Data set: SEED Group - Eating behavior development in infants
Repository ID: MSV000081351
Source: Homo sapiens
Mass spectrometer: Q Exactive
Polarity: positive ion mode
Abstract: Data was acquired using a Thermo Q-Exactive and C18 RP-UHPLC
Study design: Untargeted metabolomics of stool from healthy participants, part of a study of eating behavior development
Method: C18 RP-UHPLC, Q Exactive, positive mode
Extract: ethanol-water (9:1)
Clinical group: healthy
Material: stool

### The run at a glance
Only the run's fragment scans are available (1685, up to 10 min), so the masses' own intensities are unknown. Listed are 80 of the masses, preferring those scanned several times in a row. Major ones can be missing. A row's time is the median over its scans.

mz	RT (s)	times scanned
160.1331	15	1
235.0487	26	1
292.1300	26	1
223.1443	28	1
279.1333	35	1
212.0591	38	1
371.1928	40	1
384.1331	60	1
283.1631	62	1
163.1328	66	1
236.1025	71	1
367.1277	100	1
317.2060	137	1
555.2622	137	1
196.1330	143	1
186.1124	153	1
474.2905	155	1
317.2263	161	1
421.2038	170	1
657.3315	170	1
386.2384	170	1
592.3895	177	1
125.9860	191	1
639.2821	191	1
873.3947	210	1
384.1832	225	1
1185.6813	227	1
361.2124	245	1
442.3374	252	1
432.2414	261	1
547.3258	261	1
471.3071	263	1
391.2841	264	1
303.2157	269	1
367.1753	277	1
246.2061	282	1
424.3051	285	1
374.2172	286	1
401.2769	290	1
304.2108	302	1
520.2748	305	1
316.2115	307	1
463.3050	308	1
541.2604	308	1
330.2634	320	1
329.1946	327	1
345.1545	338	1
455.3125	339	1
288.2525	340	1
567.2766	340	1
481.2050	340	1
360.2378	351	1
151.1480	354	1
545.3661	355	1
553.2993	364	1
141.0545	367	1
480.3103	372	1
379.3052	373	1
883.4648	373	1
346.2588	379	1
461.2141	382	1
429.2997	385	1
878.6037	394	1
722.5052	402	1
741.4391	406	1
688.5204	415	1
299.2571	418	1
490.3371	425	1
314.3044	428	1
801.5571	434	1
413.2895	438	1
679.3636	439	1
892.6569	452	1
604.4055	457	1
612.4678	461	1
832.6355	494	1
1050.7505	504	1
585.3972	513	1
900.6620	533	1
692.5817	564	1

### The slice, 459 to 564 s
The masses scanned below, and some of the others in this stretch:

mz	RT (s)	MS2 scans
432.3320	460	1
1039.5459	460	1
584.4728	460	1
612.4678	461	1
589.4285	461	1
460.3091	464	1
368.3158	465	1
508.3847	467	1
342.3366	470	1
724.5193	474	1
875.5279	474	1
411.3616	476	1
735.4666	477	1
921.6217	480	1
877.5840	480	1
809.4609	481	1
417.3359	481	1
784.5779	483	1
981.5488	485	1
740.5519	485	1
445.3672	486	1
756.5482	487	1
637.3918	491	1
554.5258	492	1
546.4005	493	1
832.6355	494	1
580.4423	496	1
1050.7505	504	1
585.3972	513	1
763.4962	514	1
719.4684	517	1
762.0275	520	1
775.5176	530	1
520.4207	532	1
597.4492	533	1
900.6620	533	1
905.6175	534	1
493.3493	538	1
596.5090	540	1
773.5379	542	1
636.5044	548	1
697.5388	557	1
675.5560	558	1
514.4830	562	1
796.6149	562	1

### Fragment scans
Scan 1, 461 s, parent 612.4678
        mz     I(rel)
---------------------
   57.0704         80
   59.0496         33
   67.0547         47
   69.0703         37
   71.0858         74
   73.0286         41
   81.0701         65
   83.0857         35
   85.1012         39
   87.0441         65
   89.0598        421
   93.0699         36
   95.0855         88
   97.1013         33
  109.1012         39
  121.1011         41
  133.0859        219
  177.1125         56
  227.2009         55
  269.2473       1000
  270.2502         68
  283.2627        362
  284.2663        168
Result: Ion C31H66NO10+, likely [M+NH4]+ of C31H62O10; structure open. Estimated probability 0.94. Likely class: Fatty Acyls.
Peak assignments:
  283.2627 C18H35O2+
  269.2473 C17H33O2+
  227.2009 C14H27O2+
  177.1125 C8H17O4+
  133.0859 C6H13O3+
  121.1011 C9H13+
  95.0855 C7H11+
  89.0598 C4H9O2+
  87.0441 C4H7O2+
  81.0701 C6H9+
  73.0286 C3H5O2+
  71.0858 C5H11+
  67.0547 C5H7+
  57.0704 C4H9+
Ranked candidates for C31H62O10 [M+NH4]+:
  CCCCCCCCCCCCCCC(=O)OCCOCCOCCOCCOCCOCCOCCOCCO (in silico): 0.17
  CC(C)CCCCCCCCCCCC(=O)OCCOCCOCCOCCOCCOCCOCCOCCO (in silico): 0.03
  other: 0.80

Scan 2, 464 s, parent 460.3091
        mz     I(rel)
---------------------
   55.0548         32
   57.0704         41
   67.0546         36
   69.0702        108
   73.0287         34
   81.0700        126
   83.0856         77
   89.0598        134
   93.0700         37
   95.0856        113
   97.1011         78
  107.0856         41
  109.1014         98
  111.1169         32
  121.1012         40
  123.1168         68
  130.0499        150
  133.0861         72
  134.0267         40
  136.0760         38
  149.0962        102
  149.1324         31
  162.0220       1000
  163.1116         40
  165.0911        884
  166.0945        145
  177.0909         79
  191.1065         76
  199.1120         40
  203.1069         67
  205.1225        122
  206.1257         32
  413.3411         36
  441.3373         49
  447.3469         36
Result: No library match. Tentative formulas, best first: C24H46NO5S+, score 0.57. If C24H46NO5S+: fragment formulas: 205.1225 C13H17O2+, 203.1069 C13H15O2+, 191.1065 C12H15O2+, 177.0909 C11H13O2+, 165.0911 C10H13O2+, 163.1116 C11H15O+, 162.0220 C5H8NO3S+, 149.0962 C10H13O+, 134.0267 C4H8NO2S+, 130.0499 C5H8NO3+, 123.1168 C9H15+, 121.1012 C9H13+, 109.1014 C8H13+, 107.0856 C8H11+, 97.1011 C7H13+, 95.0856 C7H11+, 83.0856 C6H11+, 81.0700 C6H9+, 69.0702 C5H9+, 57.0704 C4H9+.

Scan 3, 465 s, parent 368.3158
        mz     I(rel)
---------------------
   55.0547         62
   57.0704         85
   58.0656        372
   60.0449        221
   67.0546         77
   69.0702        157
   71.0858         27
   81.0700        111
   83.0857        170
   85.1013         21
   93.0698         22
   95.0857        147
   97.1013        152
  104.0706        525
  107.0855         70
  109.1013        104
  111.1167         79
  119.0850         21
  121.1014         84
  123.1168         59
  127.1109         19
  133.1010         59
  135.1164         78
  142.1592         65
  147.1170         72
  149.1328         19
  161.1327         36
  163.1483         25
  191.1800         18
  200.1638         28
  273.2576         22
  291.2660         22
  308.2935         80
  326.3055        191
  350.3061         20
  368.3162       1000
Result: Composition C22H42NO3+; not identified further. Estimated probability 0.99.
Peak assignments:
  368.3162 C22H42NO3+ (precursor)
  326.3055 C20H40NO2+ (loss of C2H2O)
  308.2935 C20H38NO+ (loss of C2H4O2)
  273.2576 C20H33+
  200.1638 C11H22NO2+
  163.1483 C12H19+
  161.1327 C12H17+
  147.1170 C11H15+
  142.1592 C9H20N+
  135.1164 C10H15+
  133.1010 C10H13+
  123.1168 C9H15+
  121.1014 C9H13+
  111.1167 C8H15+
  109.1013 C8H13+
  107.0855 C8H11+
  104.0706 C4H10NO2+
  97.1013 C7H13+
  95.0857 C7H11+
  93.0698 C7H9+
  85.1013 C6H13+
  83.0857 C6H11+
  81.0700 C6H9+
  71.0858 C5H11+
  69.0702 C5H9+
  67.0546 C5H7+
  60.0449 C2H6NO+
  58.0656 C3H8N+
  57.0704 C4H9+
  55.0547 C4H7+

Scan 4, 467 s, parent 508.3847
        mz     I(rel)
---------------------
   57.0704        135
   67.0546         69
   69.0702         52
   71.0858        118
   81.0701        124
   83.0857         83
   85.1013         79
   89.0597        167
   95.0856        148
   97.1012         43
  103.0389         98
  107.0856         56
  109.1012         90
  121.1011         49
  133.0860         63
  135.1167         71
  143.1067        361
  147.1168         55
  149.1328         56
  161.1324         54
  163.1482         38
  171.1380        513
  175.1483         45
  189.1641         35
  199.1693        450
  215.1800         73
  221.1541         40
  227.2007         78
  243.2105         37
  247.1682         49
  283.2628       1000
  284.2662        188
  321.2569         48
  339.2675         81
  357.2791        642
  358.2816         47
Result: Ion C26H54NO8+, likely [M+NH4]+ of C26H50O8; structure open. Estimated probability 0.91.
Peak assignments:
  283.2628 C18H35O2+
  247.1682 C16H23O2+
  227.2007 C14H27O2+
  215.1800 C16H23+
  199.1693 C12H23O2+
  175.1483 C13H19+
  171.1380 C10H19O2+
  161.1324 C12H17+
  149.1328 C11H17+
  147.1168 C11H15+
  143.1067 C8H15O2+
  135.1167 C10H15+
  133.0860 C6H13O3+
  121.1011 C9H13+
  109.1012 C8H13+
  107.0856 C8H11+
  103.0389 C4H7O3+
  97.1012 C7H13+
  95.0856 C7H11+
  89.0597 C4H9O2+
  85.1013 C6H13+
  83.0857 C6H11+
  81.0701 C6H9+
  71.0858 C5H11+
  69.0702 C5H9+
  67.0546 C5H7+
  57.0704 C4H9+
Ranked candidates for C26H50O8 [M+NH4]+:
  CCCCCCCCCC(=O)OCCOCCOCCOCCOCCOC(=O)CCCCC: 0.26
  CCCCCCCCCCCCCCCC(=O)OCCOCCOCCOCCOCC(=O)O: 0.19
  CCCCCCCC(=O)OCCOCCOCCOCCOCCOC(=O)CCCCCCC: 0.06
  other: 0.49

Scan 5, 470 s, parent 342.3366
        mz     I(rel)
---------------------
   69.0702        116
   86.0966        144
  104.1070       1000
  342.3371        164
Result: Level 3: related to the [M+H]+ ion of Palmitoylethanolamide, CCCCCCCCCCCCCCCC(=O)NCCO, with +C3H6 (+42.0470 Da). 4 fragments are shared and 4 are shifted. Likely C21H43NO2, observed as [M+H]+. Reads as C3H6 more (longer chain). The formula is firmer than the structure.
Peak assignments:
  342.3371 C21H44NO2+ (precursor)
  104.1070 C5H14NO+
  86.0966 C5H12N+
  69.0702 C5H9+

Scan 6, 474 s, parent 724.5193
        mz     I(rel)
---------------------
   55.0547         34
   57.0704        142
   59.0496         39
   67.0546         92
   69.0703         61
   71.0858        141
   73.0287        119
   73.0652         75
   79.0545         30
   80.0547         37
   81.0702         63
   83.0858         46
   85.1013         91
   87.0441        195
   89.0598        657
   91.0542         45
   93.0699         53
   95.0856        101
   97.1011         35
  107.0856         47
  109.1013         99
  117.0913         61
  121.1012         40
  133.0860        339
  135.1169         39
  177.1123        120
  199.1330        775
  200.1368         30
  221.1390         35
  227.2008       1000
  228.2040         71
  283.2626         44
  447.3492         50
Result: Ion C37H74NO12+, likely [M+NH4]+ of C37H70O12; structure open. Estimated probability 0.97.
Peak assignments:
  283.2626 C18H35O2+
  227.2008 C14H27O2+
  199.1330 C11H19O3+
  177.1123 C8H17O4+
  133.0860 C6H13O3+
  117.0913 C6H13O2+
  109.1013 C8H13+
  107.0856 C8H11+
  95.0856 C7H11+
  93.0699 C7H9+
  91.0542 C7H7+
  89.0598 C4H9O2+
  87.0441 C4H7O2+
  85.1013 C6H13+
  83.0858 C6H11+
  81.0702 C6H9+
  73.0652 C4H9O+
  73.0287 C3H5O2+
  71.0858 C5H11+
  69.0703 C5H9+
  67.0546 C5H7+
  57.0704 C4H9+

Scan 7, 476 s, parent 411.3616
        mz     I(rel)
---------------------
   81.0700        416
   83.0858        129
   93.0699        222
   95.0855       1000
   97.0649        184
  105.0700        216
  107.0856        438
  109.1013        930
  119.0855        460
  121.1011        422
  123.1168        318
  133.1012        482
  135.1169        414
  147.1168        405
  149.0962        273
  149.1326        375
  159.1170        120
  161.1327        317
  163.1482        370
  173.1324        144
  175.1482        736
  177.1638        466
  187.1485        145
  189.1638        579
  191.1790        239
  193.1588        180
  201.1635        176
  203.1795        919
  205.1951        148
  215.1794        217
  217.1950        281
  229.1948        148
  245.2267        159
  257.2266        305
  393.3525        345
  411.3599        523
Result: Level 3: related to the [M+H-H2O]+ ion of Beta-Boswellic acid, CC1CCC2(C)CCC3(C)C(=CCC4C5(C)CCC(O)C(C)(C(=O)O)C5CCC43C)C2C1C, with -CO (-27.9949 Da). (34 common, 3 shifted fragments) That gives C29H47O+. Treat the relationship as a lead only.
Peak assignments:
  411.3599 C29H47O+ (precursor)
  245.2267 C18H29+
  217.1950 C16H25+
  215.1794 C16H23+
  205.1951 C15H25+
  203.1795 C15H23+
  201.1635 C15H21+
  193.1588 C13H21O+
  191.1790 C14H23+
  189.1638 C14H21+
  187.1485 C14H19+
  177.1638 C13H21+
  175.1482 C13H19+
  173.1324 C13H17+
  163.1482 C12H19+
  161.1327 C12H17+
  159.1170 C12H15+
  149.1326 C11H17+
  147.1168 C11H15+
  135.1169 C10H15+
  133.1012 C10H13+
  123.1168 C9H15+
  121.1011 C9H13+
  119.0855 C9H11+
  109.1013 C8H13+
  107.0856 C8H11+
  105.0700 C8H9+
  95.0855 C7H11+
  93.0699 C7H9+
  83.0858 C6H11+
  81.0700 C6H9+

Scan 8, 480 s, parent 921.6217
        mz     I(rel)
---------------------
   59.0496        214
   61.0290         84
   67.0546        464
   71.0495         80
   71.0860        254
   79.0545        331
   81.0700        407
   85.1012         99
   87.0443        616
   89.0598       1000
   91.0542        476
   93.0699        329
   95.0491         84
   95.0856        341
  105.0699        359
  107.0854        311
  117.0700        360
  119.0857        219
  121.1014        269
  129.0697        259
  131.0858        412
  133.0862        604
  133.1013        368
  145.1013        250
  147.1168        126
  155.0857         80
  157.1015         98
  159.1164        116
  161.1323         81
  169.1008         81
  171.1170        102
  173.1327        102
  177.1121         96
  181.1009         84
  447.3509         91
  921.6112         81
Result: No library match. Formula: undetermined. Fragments with one fitting formula: 173.1327 C13H17+, 171.1170 C13H15+, 169.1008 C13H13+, 161.1323 C12H17+, 159.1164 C12H15+, 157.1015 C12H13+, 155.0857 C12H11+, 147.1168 C11H15+, 145.1013 C11H13+, 133.1013 C10H13+, 133.0862 C6H13O3+, 131.0858 C10H11+, 129.0697 C10H9+, 121.1014 C9H13+, 119.0857 C9H11+, 117.0700 C9H9+, 107.0854 C8H11+, 105.0699 C8H9+, 95.0856 C7H11+, 93.0699 C7H9+, 91.0542 C7H7+, 89.0598 C4H9O2+, 87.0443 C4H7O2+, 85.1012 C6H13+, 81.0700 C6H9+, 79.0545 C6H7+, 71.0860 C5H11+, 71.0495 C4H7O+, 67.0546 C5H7+, 61.0290 C2H5O2+, 59.0496 C3H7O+.

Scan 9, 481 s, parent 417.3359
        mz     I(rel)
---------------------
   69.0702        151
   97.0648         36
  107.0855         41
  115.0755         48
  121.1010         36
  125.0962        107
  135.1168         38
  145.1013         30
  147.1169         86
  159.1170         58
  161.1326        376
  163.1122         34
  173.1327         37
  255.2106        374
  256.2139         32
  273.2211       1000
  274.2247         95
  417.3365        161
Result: [M+H]+, C27H44O3, CC1CCC2(OC1)OC1CC3C4CCC5CC(O)CCC5(C)C4CCC3(C)C1C2C, Tigogenin [level 2] Isomers are not excluded.
Peak assignments:
  417.3365 C27H45O3+ (precursor)
  273.2211 C19H29O+
  255.2106 C19H27+
  173.1327 C13H17+
  161.1326 C12H17+
  159.1170 C12H15+
  147.1169 C11H15+
  145.1013 C11H13+
  135.1168 C10H15+
  125.0962 C8H13O+
  121.1010 C9H13+
  115.0755 C6H11O2+
  97.0648 C6H9O+
  69.0702 C5H9+

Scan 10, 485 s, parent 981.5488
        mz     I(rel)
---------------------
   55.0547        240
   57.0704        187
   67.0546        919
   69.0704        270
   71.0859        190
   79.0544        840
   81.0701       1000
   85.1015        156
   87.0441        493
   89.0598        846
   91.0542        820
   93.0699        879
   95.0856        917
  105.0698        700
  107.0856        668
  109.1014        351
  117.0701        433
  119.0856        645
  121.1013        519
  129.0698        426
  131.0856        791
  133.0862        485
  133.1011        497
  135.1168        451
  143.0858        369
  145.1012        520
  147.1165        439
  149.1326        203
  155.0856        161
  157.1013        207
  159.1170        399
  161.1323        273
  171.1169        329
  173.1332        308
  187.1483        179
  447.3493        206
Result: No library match. Formula: undetermined. Fragments with one fitting formula: 173.1332 C13H17+, 171.1169 C13H15+, 161.1323 C12H17+, 159.1170 C12H15+, 157.1013 C12H13+, 155.0856 C12H11+, 149.1326 C11H17+, 147.1165 C11H15+, 145.1012 C11H13+, 143.0858 C11H11+, 135.1168 C10H15+, 133.1011 C10H13+, 133.0862 C6H13O3+, 131.0856 C10H11+, 129.0698 C10H9+, 121.1013 C9H13+, 119.0856 C9H11+, 117.0701 C9H9+, 109.1014 C8H13+, 107.0856 C8H11+, 105.0698 C8H9+, 95.0856 C7H11+, 93.0699 C7H9+, 91.0542 C7H7+, 89.0598 C4H9O2+, 87.0441 C4H7O2+, 85.1015 C6H13+, 81.0701 C6H9+, 79.0544 C6H7+, 71.0859 C5H11+, 69.0704 C5H9+, 67.0546 C5H7+, 57.0704 C4H9+, 55.0547 C4H7+.

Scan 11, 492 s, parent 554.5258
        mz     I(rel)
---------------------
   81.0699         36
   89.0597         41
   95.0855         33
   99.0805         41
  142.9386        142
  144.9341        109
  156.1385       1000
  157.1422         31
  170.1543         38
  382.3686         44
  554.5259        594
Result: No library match. Tentative formulas, best first: C33H68N3O3+, score 0.50. Top candidate: [M+H]+ of C33H67N3O3. If C33H68N3O3+: assigned ions: 382.3686 C24H48NO2+, 156.1385 C9H18NO+, 99.0805 C6H11O+.

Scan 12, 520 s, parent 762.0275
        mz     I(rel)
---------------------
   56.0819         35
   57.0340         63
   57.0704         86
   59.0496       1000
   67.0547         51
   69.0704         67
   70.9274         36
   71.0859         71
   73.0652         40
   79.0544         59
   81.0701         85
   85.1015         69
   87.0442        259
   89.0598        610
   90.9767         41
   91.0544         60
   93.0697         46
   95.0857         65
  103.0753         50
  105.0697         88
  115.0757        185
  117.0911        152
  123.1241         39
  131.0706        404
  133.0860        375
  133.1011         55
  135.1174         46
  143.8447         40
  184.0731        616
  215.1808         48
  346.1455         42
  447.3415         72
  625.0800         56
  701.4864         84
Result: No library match. Formula: undetermined. Fragments with one fitting formula: 133.1011 C10H13+, 133.0860 C6H13O3+, 131.0706 C6H11O3+, 117.0911 C6H13O2+, 115.0757 C6H11O2+, 105.0697 C8H9+, 95.0857 C7H11+, 91.0544 C7H7+, 89.0598 C4H9O2+, 87.0442 C4H7O2+, 85.1015 C6H13+, 81.0701 C6H9+, 79.0544 C6H7+, 71.0859 C5H11+, 69.0704 C5H9+, 67.0547 C5H7+, 59.0496 C3H7O+, 57.0704 C4H9+, 57.0340 C3H5O+.

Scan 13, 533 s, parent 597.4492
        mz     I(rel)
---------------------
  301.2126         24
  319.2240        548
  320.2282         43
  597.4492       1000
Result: Best ion formula, uncertain: C36H62NaO5+. Estimated probability 0.64.
Peak assignments:
  597.4492 C36H62NaO5+ (precursor)
  319.2240 C18H32NaO3+
  301.2126 C18H30NaO2+
Ranked candidates for C36H62O5 [M+Na]+:
  CCC=CCC=CCC(O)CCCCCCCCC(=O)OC(CC=CCC=CCC)CCCCCCCCC(=O)O: 0.10
  CCC=CCCC(O)CC=CCCCCCCCC(=O)OC(CC=CCCCCCCCC(=O)O)CCC=CCC: 0.05
  other: 0.85

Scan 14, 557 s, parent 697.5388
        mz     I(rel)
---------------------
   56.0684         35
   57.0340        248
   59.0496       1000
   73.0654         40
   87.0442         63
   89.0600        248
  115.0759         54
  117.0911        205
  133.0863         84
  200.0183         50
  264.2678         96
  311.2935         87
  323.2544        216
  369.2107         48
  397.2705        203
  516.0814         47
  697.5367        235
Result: Best ion formula, uncertain: C42H74NaO6+. Another ion of the same compound would help confirm this. Estimated probability 0.60.
Peak assignments:
  697.5367 C42H74NaO6+ (precursor)
  397.2705 C24H38NaO3+
  323.2544 C18H36NaO3+
  311.2935 C20H39O2+
  117.0911 C6H13O2+
  115.0759 C6H11O2+
  87.0442 C4H7O2+
  59.0496 C3H7O+
  57.0340 C3H5O+

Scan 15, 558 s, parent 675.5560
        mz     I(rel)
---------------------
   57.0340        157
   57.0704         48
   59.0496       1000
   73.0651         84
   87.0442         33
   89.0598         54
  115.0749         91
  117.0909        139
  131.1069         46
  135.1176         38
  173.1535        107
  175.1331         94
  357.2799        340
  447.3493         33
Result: Best ion formula, uncertain: C42H75O6+. A better scan would help confirm this. Estimated probability 0.69.
Peak assignments:
  357.2799 C24H37O2+
  175.1331 C9H19O3+
  173.1535 C10H21O2+
  131.1069 C7H15O2+
  117.0909 C6H13O2+
  115.0749 C6H11O2+
  73.0651 C4H9O+
  59.0496 C3H7O+
  57.0704 C4H9+
  57.0340 C3H5O+

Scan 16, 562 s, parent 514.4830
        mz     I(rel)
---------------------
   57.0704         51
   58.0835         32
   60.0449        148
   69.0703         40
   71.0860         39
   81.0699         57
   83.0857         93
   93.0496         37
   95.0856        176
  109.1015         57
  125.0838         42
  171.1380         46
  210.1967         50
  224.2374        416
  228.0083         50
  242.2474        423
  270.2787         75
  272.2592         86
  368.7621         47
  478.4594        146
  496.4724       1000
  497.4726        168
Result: A weak lead: Cer 31:0;O3, C31H63NO4, [M+H]+. Estimated probability 0.65.
Peak assignments:
  496.4724 C31H62NO3+ (loss of H2O)
  478.4594 C31H60NO2+ (loss of 2 H2O)
  272.2592 C16H34NO2+
  270.2787 C17H36NO+
  242.2474 C15H32NO+
  224.2374 C15H30N+
  171.1380 C10H19O2+
  109.1015 C8H13+
  95.0856 C7H11+
  83.0857 C6H11+
  81.0699 C6H9+
  69.0703 C5H9+
  60.0449 C2H6NO+
  57.0704 C4H9+

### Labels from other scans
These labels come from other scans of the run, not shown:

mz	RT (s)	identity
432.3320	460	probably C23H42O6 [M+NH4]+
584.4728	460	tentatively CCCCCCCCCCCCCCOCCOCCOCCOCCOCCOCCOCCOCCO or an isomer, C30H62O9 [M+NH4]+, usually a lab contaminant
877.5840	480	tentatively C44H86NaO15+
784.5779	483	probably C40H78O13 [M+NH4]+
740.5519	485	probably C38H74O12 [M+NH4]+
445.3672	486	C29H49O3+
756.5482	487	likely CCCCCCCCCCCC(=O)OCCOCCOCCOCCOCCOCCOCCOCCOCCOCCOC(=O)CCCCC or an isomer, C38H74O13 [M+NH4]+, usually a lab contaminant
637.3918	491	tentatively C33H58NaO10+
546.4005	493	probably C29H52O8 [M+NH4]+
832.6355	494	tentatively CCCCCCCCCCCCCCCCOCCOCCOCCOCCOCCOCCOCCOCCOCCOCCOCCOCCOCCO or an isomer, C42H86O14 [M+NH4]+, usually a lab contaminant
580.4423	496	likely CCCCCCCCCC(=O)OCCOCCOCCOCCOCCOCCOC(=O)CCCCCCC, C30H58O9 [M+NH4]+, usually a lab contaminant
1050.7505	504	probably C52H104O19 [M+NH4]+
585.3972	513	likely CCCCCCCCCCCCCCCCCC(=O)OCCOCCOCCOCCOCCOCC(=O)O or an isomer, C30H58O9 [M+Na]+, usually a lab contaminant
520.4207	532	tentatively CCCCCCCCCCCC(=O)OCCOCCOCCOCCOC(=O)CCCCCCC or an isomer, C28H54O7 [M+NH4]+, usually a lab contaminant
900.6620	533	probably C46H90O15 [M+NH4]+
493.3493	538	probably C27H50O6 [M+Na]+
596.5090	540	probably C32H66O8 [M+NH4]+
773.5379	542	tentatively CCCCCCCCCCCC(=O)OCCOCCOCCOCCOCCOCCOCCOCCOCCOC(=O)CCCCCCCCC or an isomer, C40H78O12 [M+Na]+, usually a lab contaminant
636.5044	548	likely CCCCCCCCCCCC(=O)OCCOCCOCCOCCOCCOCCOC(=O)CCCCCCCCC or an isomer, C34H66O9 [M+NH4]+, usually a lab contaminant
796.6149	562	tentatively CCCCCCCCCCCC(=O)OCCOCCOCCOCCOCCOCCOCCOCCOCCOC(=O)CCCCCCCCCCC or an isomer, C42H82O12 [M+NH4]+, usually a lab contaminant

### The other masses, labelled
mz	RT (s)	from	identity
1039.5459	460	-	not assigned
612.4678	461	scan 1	probably C31H62O10 [M+NH4]+
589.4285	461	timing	probably [M+Na]+ of the molecule that gives 584.4728 (tentatively CCCCCCCCCCCCCCOCCOCCOCCOCCOCCOCCOCCOCCO or an isomer), usually a lab contaminant
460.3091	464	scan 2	not assigned
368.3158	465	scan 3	C22H42NO3+
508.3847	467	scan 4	probably C26H50O8 [M+NH4]+
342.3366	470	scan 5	probably C21H43NO2 [M+H]+
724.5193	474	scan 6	probably C37H70O12 [M+NH4]+
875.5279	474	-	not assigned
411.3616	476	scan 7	C29H47O+
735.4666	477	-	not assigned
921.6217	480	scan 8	not assigned
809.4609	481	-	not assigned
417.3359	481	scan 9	putatively Tigogenin, C27H44O3 [M+H]+
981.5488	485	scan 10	not assigned
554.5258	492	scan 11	not assigned
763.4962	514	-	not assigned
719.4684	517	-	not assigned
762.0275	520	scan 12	not assigned
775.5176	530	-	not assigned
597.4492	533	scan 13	tentatively C36H62NaO5+
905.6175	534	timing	probably [M+Na]+ of the molecule that gives 900.6620 (C46H90O15)
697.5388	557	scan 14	tentatively C42H74NaO6+
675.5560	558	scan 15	tentatively C42H75O6+
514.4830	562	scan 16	tentatively Cer 31:0;O3, C31H63NO4 [M+H]+

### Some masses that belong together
- At 460 s, 2 masses probably come from one molecule, tentatively CCCCCCCCCCCCCCOCCOCCOCCOCCOCCOCCOCCOCCO or an isomer (C30H62O9), usually a lab contaminant: 584.4728 [M+NH4]+ and 589.4285 [M+Na]+.
- At 533 s, 2 masses probably come from one molecule, C46H90O15: 900.6620 [M+NH4]+ and 905.6175 [M+Na]+.